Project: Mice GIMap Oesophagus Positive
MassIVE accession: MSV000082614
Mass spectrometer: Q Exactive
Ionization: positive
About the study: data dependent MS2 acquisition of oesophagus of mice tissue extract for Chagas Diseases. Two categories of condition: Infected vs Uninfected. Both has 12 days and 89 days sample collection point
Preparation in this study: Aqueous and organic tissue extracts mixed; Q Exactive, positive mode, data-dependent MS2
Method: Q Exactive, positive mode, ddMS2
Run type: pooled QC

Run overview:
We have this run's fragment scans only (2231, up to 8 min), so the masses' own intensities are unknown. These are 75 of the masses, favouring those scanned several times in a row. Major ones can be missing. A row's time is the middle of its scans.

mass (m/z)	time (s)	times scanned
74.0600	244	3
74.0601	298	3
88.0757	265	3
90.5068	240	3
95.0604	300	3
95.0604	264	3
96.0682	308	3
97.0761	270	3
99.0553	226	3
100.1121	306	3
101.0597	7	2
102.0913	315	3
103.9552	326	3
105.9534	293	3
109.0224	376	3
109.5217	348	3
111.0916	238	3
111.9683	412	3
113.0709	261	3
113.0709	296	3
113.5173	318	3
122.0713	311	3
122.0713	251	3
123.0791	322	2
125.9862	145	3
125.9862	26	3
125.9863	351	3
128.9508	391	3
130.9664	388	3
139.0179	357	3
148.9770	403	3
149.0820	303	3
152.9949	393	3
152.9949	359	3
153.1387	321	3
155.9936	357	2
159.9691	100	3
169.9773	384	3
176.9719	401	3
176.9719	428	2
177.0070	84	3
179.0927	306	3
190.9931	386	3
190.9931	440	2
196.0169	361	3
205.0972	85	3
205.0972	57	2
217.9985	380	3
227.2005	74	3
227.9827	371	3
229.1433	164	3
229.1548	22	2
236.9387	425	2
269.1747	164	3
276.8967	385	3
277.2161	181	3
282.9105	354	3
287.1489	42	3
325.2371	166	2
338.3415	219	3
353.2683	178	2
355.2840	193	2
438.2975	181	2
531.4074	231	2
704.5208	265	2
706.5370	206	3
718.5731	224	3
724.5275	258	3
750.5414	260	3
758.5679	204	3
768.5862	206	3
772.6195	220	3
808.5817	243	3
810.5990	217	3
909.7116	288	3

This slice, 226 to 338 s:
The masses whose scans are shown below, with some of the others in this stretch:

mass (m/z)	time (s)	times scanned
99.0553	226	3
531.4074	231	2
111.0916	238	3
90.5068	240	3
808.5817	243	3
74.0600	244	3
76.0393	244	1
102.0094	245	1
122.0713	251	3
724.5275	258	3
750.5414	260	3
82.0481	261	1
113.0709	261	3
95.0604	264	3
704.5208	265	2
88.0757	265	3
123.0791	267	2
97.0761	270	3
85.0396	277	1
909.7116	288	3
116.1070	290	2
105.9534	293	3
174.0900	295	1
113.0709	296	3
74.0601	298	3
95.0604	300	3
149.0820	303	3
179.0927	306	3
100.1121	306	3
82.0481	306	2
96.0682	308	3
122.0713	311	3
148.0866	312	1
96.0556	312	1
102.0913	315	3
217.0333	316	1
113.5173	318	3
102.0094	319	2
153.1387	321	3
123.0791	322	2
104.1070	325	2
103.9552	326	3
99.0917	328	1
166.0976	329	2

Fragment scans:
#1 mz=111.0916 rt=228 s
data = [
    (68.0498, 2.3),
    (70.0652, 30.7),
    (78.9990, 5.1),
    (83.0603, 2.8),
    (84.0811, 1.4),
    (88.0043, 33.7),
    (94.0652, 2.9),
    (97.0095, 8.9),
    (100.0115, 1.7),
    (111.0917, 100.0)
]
The ion is C6H11N2+.

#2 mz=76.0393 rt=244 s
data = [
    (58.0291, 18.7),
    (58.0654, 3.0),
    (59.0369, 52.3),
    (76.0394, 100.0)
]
Likely formula C2H5NO2 ([M+H]+, ion C2H6NO2+). This scan alone may not settle the call.
Chance of each structure for C2H5NO2 [M+H]+: 19% aci-nitroethane, CC=[N+]([O-])O; 10% Acetohydroxamic acid, CC(=O)NO; 4% N-hydroxy-N-methylformamide, CN(O)C=O; 3% N-methoxymethanimine oxide, C=[N+]([O-])OC; 64% something else
Peaks: 76.0394 C2H6NO2+ (precursor); 58.0291 C2H4NO+ (loss of H2O)

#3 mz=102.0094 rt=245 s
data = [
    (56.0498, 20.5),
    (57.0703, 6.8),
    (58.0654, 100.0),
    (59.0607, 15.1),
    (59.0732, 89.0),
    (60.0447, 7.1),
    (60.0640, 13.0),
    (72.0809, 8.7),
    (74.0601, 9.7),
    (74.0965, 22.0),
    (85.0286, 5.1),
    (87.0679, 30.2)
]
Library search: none. No confident formula.

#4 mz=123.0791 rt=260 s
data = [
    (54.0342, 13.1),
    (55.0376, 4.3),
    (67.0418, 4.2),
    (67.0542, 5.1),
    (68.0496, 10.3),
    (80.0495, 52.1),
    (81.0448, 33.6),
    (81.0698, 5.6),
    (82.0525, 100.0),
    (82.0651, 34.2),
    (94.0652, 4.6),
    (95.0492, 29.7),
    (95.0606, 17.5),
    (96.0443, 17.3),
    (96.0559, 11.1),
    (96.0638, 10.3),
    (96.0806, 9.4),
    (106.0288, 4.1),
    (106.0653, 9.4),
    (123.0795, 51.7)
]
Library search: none. No confident formula. Low-mass fragments fit 96.0559 C4H6N3+, 95.0606 C5H7N2+, 95.0492 C6H7O+, 82.0651 C5H8N+, 81.0698 C6H9+, 81.0448 C4H5N2+, 80.0495 C5H6N+, 68.0496 C4H6N+, 67.0542 C5H7+, 54.0342 C3H4N+.

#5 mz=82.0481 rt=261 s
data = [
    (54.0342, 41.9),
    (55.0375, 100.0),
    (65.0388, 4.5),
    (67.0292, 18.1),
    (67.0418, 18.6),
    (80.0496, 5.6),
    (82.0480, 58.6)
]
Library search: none. No confident formula. Neutral losses: HCN to 55.0375.

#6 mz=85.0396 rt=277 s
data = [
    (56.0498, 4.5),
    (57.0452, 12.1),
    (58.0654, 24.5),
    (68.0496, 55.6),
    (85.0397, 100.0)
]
Likely formula C3H4N2O ([M+H]+, ion C3H5N2O+).

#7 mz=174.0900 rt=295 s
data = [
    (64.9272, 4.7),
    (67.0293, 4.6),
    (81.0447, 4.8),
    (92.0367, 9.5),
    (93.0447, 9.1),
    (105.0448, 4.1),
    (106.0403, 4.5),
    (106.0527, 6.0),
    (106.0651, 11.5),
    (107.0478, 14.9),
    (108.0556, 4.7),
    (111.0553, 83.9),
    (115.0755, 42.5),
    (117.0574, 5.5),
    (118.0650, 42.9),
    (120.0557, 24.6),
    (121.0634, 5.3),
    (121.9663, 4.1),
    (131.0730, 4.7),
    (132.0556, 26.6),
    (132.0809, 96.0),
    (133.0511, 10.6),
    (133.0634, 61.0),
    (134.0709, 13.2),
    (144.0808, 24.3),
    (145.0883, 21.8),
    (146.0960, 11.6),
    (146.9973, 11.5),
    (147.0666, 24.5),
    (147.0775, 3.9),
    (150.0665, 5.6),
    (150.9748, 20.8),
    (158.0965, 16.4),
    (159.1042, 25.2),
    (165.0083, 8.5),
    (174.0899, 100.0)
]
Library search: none. No confident formula. Neutral losses: CO to 146.0960. Low-mass fragments fit 158.0965 C11H12N+, 147.0666 C7H7N4+, 146.0960 C10H12N+, 144.0808 C10H10N+, 134.0709 C7H8N3+, 133.0511 C6H5N4+, 132.0809 C9H10N+, 132.0556 C7H6N3+, 120.0557 C6H6N3+, 118.0650 C8H8N+, 115.0755 C6H11O2+, 106.0651 C7H8N+.

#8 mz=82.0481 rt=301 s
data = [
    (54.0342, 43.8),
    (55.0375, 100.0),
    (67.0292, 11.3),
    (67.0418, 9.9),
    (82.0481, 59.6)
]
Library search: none. No confident formula. Neutral losses: HCN to 55.0375.

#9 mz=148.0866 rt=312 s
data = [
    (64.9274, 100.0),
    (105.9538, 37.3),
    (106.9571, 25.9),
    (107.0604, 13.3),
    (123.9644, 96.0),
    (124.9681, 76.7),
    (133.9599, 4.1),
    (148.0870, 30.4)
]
Best ion formula, uncertain: C8H10N3+. Some main peaks are unassigned, so the spectrum may be mixed.

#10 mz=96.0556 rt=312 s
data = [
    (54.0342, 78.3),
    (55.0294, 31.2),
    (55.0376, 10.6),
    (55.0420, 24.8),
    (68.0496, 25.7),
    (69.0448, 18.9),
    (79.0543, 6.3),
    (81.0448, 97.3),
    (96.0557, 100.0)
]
Best ion formula, uncertain: C4H6N3+.
Chance of each structure for C4H5N3 [M+H]+: 14% 2-aminopyrimidine, Nc1ncccn1; 86% something else
Peaks: 96.0557 C4H6N3+ (precursor); 69.0448 C3H5N2+ (loss of HCN); 55.0294 C2H3N2+ (loss of C2H3N); 54.0342 C3H4N+ (loss of CH2N2)

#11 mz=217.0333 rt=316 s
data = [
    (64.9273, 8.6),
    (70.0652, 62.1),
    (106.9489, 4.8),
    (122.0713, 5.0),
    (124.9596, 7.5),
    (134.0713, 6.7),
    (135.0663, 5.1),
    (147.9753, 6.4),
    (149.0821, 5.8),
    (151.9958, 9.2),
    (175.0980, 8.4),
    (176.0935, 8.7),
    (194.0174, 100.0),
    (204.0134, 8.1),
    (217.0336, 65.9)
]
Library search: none. No confident formula.

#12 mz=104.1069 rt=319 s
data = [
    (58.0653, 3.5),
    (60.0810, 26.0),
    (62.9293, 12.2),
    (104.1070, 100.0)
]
[M]+ of C5H14NO, probably Choline, C[N+](C)(C)CCO. This scan alone may not settle the call.
Chance of each structure for C5H14NO [M]+: 86% Choline, C[N+](C)(C)CCO; 14% something else
Peaks: 104.1070 C5H14NO+ (precursor); 60.0810 C3H10N+ protonated trimethylamine; 58.0653 C3H8N+ dimethyliminium

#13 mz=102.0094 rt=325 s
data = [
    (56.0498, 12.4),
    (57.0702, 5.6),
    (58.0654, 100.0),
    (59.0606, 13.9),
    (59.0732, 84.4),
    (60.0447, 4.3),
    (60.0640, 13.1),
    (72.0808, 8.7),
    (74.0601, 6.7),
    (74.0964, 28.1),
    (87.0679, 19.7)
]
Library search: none. No confident formula.

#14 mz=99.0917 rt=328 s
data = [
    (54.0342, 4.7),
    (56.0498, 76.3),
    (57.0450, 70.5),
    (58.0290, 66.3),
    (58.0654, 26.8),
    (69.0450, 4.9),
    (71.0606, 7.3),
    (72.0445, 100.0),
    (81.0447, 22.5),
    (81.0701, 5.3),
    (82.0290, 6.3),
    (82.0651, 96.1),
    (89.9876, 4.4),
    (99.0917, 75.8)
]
The ion is C5H11N2+.
Peaks: 99.0917 C5H11N2+ (precursor); 82.0651 C5H8N+ (loss of NH3); 71.0606 C3H7N2+ (loss of C2H4); 69.0450 C3H5N2+ (loss of C2H6); 58.0654 C3H8N+ (loss of C2H3N); 57.0450 C2H5N2+ (loss of C3H6); 56.0498 C3H6N+ (loss of C2H5N); 54.0342 C3H4N+ (loss of C2H7N)

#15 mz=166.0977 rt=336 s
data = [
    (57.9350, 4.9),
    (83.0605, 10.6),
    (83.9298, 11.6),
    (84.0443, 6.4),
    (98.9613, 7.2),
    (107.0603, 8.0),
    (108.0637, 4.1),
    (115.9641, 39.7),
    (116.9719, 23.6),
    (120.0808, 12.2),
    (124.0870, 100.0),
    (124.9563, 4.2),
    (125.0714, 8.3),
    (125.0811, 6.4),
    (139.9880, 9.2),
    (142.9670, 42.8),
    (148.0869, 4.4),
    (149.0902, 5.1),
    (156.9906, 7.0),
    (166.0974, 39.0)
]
Likely formula C8H11N3O ([M+H]+, ion C8H12N3O+).

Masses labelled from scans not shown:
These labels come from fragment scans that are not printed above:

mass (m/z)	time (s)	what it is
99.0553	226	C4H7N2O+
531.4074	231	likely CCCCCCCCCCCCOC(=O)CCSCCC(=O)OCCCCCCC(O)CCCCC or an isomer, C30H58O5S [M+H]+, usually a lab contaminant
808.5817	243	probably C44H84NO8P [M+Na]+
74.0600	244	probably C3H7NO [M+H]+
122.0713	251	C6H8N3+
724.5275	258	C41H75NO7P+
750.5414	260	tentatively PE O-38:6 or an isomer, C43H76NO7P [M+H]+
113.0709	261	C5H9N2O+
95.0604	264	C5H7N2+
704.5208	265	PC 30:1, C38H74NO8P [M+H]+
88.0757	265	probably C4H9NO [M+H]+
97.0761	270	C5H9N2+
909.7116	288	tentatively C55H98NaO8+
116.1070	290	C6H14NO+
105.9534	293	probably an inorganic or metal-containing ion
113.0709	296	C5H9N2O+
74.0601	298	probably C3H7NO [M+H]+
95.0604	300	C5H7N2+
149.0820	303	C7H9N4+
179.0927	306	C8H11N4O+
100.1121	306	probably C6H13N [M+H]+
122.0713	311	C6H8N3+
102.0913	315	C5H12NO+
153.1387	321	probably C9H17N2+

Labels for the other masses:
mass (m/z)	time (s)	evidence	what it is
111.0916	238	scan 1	probably C6H11N2+
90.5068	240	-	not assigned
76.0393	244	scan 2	probably C2H5NO2 [M+H]+
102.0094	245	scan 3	not assigned
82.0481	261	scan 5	not assigned
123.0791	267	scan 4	not assigned
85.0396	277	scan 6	probably C3H4N2O [M+H]+
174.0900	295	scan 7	not assigned
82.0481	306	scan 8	not assigned
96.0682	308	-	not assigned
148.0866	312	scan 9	tentatively C8H10N3+ (the spectrum may be mixed)
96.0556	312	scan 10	tentatively C4H6N3+
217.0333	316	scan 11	not assigned
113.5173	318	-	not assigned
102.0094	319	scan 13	not assigned
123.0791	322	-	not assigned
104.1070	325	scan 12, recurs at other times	likely Choline, C5H14NO [M]+ (perhaps background, or a peak's tail)
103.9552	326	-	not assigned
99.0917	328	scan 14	C5H11N2+
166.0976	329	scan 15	probably C8H11N3O [M+H]+